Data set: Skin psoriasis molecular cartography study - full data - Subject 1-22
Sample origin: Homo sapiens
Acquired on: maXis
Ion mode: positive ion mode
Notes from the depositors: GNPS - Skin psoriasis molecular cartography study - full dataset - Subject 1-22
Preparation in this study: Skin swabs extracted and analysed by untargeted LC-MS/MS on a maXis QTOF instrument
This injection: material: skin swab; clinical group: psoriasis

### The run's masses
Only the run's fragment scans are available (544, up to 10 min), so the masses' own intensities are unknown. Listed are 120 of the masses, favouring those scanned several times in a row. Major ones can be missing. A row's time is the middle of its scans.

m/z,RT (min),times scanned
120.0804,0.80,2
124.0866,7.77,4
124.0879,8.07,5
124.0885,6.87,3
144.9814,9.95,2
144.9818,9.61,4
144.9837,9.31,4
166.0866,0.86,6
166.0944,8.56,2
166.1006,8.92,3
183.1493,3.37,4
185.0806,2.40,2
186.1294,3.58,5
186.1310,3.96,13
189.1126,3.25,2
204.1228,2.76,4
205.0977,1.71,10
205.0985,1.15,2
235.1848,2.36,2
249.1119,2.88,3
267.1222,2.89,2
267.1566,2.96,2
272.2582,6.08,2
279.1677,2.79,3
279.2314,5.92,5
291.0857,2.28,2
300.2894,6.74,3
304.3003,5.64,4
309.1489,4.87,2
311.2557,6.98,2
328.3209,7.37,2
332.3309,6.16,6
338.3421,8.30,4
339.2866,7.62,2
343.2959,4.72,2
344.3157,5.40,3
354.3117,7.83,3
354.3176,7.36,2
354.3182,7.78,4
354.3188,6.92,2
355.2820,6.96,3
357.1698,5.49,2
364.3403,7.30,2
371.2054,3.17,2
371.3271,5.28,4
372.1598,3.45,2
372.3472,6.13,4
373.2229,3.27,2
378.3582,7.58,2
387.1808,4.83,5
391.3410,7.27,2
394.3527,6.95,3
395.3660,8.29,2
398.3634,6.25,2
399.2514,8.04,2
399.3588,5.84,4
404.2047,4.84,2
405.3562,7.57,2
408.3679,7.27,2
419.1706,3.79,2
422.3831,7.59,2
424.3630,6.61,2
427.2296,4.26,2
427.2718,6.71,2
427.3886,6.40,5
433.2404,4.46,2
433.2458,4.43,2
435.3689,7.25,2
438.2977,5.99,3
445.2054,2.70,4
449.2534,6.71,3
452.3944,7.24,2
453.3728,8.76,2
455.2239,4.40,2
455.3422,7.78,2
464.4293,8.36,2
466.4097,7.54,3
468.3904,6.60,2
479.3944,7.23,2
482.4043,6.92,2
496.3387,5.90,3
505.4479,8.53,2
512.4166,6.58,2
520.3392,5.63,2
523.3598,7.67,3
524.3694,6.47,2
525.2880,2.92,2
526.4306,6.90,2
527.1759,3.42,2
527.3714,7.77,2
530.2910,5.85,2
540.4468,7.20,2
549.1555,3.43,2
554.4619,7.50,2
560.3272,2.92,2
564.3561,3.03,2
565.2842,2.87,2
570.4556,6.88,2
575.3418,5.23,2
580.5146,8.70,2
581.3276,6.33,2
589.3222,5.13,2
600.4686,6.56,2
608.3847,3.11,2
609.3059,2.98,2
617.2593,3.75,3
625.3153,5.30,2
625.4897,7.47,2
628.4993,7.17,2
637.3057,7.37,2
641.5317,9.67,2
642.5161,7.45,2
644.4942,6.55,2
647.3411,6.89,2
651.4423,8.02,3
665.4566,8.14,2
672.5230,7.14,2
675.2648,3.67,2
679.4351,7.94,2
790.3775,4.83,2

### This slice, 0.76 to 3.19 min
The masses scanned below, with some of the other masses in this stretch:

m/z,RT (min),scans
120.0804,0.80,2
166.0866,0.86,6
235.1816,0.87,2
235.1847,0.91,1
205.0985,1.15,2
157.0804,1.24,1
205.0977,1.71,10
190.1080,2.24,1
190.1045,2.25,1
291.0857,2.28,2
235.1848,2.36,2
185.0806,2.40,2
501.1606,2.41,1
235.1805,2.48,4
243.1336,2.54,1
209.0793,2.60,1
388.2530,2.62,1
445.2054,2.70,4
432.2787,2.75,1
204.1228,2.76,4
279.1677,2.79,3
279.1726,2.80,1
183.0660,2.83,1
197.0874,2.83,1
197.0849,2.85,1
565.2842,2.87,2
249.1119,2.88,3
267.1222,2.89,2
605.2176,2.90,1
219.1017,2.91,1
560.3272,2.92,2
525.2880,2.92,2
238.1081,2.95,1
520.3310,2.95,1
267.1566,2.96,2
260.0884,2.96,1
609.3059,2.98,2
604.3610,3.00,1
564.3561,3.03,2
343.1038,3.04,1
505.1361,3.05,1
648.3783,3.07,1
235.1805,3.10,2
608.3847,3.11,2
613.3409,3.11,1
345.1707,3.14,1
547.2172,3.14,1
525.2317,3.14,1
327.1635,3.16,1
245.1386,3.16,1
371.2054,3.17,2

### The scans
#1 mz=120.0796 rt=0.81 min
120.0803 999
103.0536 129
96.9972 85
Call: Best ion formula, uncertain: C8H10N+. Estimated probability 0.83.
Peak assignments: 120.0803 = precursor | 103.0536 = C8H7+

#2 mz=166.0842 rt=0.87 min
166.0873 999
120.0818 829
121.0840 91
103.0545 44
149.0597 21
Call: Formula: undetermined. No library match.

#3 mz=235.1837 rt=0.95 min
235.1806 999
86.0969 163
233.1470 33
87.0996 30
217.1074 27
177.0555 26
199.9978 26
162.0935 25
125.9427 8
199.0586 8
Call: Small ions: 86.0969 C5H12N+. Commonly read as 86.0969 (leucine or isoleucine immonium), though other structures fit. Ranked ion formulas (unconfirmed): C11H27N2OS+, score 0.13. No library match.

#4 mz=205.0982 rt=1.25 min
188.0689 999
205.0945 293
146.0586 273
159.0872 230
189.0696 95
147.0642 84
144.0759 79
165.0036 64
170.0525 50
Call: Best ion formula, uncertain: C11H13N2O2+. This scan alone may not settle the call.

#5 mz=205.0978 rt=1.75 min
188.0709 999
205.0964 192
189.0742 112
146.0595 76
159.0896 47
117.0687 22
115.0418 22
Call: Likely Tryptophan, NC(Cc1c[nH]c2ccccc12)C(=O)O (C11H12N2O2, [M+H]+). Estimated probability 0.78. Class: Indoles and derivatives.
Candidates for C11H12N2O2 [M+H]+, with the chance of each: Tryptophan, NC(Cc1c[nH]c2ccccc12)C(=O)O (0.78) | other (0.22)
Peak assignments: 205.0964 = precursor | 188.0709 = C11H10NO2+ | 146.0595 = C9H8NO+

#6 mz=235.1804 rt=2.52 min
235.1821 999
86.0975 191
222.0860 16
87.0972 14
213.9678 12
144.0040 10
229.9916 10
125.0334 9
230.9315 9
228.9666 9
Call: Ion C14H23N2O+, likely [M+H]+ of C14H22N2O; structure open. Estimated probability 0.85.
Peak assignments: 235.1821 = precursor | 86.0975 = C5H12N+

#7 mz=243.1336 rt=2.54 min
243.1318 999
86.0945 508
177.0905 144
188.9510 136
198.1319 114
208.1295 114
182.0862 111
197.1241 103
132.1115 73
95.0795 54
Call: Composition C11H19N2O4+; not identified further. This scan alone may not settle the call.

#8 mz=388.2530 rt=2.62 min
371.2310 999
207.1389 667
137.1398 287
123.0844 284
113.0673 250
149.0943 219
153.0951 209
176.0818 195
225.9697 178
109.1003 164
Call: Composition C16H38NO9+; not identified further. This scan alone may not settle the call.

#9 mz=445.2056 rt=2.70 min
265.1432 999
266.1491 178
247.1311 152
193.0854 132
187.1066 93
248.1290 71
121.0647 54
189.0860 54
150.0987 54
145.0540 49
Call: Ion C21H33O10+, likely [M+H]+ of C21H32O10; structure open. This scan alone may not settle the call. Estimated probability 0.76.
Candidates for C21H32O10 [M+H]+, with the chance of each: dihydrophaseic acid 4-O-glucoside, CC(C=CC1(O)C2(C)COC1(C)CC(OC1OC(CO)C(O)C(O)C1O)C2)=CC(=O)O (0.13) | other (0.87)
Peak assignments: 265.1432 = C15H21O4+ | 247.1311 = C15H19O3+ | 193.0854 = C11H13O3+ | 121.0647 = C8H9O+

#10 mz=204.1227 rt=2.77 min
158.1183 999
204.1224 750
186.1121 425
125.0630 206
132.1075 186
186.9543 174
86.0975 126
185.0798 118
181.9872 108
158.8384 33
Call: Composition C9H18NO4+; not identified further. Estimated probability 0.97. Class: Carboxylic acids and derivatives. This scan alone may not settle the call.
Peak assignments: 204.1224 = precursor | 186.1121 = C9H16NO3+ | 158.1183 = C8H16NO2+ | 86.0975 = C5H12N+

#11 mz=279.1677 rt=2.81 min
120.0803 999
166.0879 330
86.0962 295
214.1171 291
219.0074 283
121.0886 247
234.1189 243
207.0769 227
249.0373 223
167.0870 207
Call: Small ions: 120.0803 C8H10N+, 86.0962 C5H12N+. Commonly read as 120.0803 (phenylalanine immonium), 86.0962 (leucine or isoleucine immonium), though other structures fit. Formula: undetermined. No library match.

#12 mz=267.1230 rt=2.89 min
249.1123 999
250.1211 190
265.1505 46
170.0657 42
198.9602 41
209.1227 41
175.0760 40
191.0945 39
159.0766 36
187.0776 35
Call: Best ion formula, uncertain: C14H19O5+. This scan alone may not settle the call. Estimated probability 0.79.
Peak assignments: 250.1211 = C14H18O4+• | 249.1123 = C14H17O4+ | 175.0760 = C11H11O2+

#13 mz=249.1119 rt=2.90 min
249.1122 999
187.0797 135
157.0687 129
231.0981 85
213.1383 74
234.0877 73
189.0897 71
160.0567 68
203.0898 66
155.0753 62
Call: Best ion formula, uncertain: C14H17O4+.

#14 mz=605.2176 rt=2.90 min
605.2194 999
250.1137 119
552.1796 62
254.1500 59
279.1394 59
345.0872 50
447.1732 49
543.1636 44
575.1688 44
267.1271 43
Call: Composition C28H38NaO13+; not identified further. This scan alone may not settle the call.

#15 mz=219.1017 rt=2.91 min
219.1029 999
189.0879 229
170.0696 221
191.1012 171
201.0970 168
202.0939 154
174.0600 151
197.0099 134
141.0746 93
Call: Composition C13H15O3+; not identified further. This scan alone may not settle the call.

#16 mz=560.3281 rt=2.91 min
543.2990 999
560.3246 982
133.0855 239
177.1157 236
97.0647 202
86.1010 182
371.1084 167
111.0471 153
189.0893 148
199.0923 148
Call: Losses from the precursor: NH3 to 543.2990. Ranked ion formulas (unconfirmed): C34H43FN3O3+, score 0.10. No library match.

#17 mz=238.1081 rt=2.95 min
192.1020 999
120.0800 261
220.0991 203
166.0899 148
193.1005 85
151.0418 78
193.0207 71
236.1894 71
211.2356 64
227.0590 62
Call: [M+H]+ of C12H15NO4; best candidate, uncertain: N-lactoyl-phenylalanine, CC(O)C(=O)NC(Cc1ccccc1)C(=O)O. Estimated probability 0.58. Class: Carboxylic acids and derivatives. This scan alone may not settle the call.
Candidates for C12H15NO4 [M+H]+, with the chance of each: N-lactoyl-phenylalanine, CC(O)C(=O)NC(Cc1ccccc1)C(=O)O (0.58) | other (0.42)
Peak assignments: 192.1020 = C11H14NO2+ | 120.0800 = C8H10N+

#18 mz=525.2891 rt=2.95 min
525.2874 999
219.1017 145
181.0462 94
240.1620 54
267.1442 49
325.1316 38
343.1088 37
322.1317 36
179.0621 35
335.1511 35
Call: Composition C22H46NaO12+; not identified further. This ion alone may not settle the call.

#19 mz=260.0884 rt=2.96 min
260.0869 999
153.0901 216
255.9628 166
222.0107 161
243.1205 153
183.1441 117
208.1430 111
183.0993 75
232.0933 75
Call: Comes out with scan 17, and the two masses fit one molecule, C12H15NO4, as [M+H]+ there and [M+Na]+ here. That would make the ion C12H15NNaO4+.

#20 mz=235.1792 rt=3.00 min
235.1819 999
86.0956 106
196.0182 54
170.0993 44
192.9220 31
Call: Best ion formula, uncertain: C14H23N2O+.

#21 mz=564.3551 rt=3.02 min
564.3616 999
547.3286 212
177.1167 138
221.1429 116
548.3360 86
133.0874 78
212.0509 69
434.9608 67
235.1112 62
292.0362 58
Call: Best ion formula, uncertain: C24H54NO13+.

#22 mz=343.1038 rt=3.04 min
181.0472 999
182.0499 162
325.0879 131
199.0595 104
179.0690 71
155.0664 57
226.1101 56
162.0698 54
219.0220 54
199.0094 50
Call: Best ion formula, uncertain: C15H19O9+. This scan alone may not settle the call. Much of the strong signal is not assigned to this ion.

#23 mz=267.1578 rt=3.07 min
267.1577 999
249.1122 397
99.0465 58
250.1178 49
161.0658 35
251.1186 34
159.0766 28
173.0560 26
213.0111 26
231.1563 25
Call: Composition C15H23O4+; not identified further. This scan alone may not settle the call.

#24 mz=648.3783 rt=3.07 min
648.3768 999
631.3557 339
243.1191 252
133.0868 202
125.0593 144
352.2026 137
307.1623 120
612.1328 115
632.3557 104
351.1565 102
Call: Composition C28H58NO15+; not identified further. This scan alone may not settle the call. Estimated probability 0.92.
Peak assignments: 648.3768 = precursor | 631.3557 = C28H55O15+ | 352.2026 = C23H28O3+• | 351.1565 = C22H23O4+ | 133.0868 = C6H13O3+ | 125.0593 = C7H9O2+

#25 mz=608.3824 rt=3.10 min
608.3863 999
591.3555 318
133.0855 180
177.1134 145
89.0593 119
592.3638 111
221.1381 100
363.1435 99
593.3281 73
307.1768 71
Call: Best ion formula, uncertain: C26H58NO14+.

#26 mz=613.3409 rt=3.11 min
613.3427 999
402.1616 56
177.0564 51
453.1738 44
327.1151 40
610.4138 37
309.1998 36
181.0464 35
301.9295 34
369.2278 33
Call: Composition C26H54NaO14+; not identified further. This ion alone may not settle the call.

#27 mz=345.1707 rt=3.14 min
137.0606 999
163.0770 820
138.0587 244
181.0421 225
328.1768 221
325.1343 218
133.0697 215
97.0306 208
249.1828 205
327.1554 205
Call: Composition C20H25O5+; not identified further. Much of the strong signal is not assigned to this ion.

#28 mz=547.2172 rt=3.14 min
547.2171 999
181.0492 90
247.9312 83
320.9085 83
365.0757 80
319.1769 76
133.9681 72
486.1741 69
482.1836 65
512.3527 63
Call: Best ion formula, uncertain: C26H36NaO11+. This ion alone may not settle the call.

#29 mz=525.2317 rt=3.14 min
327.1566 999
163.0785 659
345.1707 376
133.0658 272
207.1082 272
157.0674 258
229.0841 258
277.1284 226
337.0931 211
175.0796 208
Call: Best ion formula, uncertain: C26H37O11+. Estimated probability 0.84.
Candidates for C26H36O11 [M+H]+, with the chance of each: COc1cc(CCC(CC(O)CCc2ccc(O)c(O)c2)OC2OC(CO)C(O)C(O)C2O)ccc1O (0.11) | other (0.89)
Peak assignments: 345.1707 = C20H25O5+ | 337.0931 = C16H17O8+ | 327.1566 = C20H23O4+ | 277.1284 = C12H21O7+ | 229.0841 = C14H13O3+ | 133.0658 = C9H9O+

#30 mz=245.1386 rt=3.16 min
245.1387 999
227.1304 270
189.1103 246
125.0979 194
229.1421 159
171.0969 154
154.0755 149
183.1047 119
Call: Best ion formula, uncertain: C12H21O5+. This scan alone may not settle the call.

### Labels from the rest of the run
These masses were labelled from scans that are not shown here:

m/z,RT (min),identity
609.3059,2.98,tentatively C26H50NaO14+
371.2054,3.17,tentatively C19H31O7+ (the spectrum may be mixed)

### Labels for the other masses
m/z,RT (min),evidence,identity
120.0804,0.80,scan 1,tentatively C8H10N+
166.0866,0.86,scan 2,unknown
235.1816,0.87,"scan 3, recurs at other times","unknown (perhaps background, or a peak's tail)"
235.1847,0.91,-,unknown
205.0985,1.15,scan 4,tentatively C11H13N2O2+
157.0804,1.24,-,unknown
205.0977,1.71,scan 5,"likely Tryptophan, C11H12N2O2 [M+H]+"
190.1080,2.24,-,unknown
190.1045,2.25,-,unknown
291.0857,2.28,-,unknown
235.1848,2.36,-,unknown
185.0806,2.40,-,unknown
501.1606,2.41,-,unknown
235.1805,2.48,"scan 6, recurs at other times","probably C14H22N2O [M+H]+ (perhaps background, or a peak's tail)"
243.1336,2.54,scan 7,probably C11H19N2O4+
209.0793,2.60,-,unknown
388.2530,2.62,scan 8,probably C16H38NO9+
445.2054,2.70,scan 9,probably C21H32O10 [M+H]+
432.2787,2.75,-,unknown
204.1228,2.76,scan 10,probably C9H18NO4+
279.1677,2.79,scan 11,unknown
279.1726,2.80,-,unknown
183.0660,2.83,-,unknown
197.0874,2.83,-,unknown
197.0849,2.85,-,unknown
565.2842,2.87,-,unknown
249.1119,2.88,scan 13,tentatively C14H17O4+
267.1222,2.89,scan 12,tentatively C14H19O5+
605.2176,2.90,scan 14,probably C28H38NaO13+
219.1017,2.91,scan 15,probably C13H15O3+
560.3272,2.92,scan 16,unknown
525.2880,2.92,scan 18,probably C22H46NaO12+
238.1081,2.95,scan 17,"tentatively N-lactoyl-phenylalanine, C12H15NO4 [M+H]+"
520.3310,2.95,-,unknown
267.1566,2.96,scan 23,probably C15H23O4+
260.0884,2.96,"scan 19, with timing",probably [M+Na]+ of the molecule that gives 238.1081 (tentatively N-lactoyl-phenylalanine)
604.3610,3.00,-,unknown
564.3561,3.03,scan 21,tentatively C24H54NO13+
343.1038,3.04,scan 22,tentatively C15H19O9+ (the spectrum may be mixed)
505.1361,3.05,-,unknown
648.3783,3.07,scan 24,probably C28H58NO15+
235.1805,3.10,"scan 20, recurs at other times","tentatively C14H23N2O+ (perhaps background, or a peak's tail)"
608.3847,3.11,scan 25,tentatively C26H58NO14+
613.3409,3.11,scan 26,probably C26H54NaO14+
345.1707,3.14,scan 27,probably C20H25O5+ (the spectrum may be mixed)
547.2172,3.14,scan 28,tentatively C26H36NaO11+
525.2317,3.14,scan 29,tentatively C26H37O11+
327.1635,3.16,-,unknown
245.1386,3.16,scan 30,tentatively C12H21O5+

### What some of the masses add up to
- At 2.95 min, 2 masses probably come from one molecule, tentatively N-lactoyl-phenylalanine (C12H15NO4): 238.1081 [M+H]+ and 260.0884 [M+Na]+.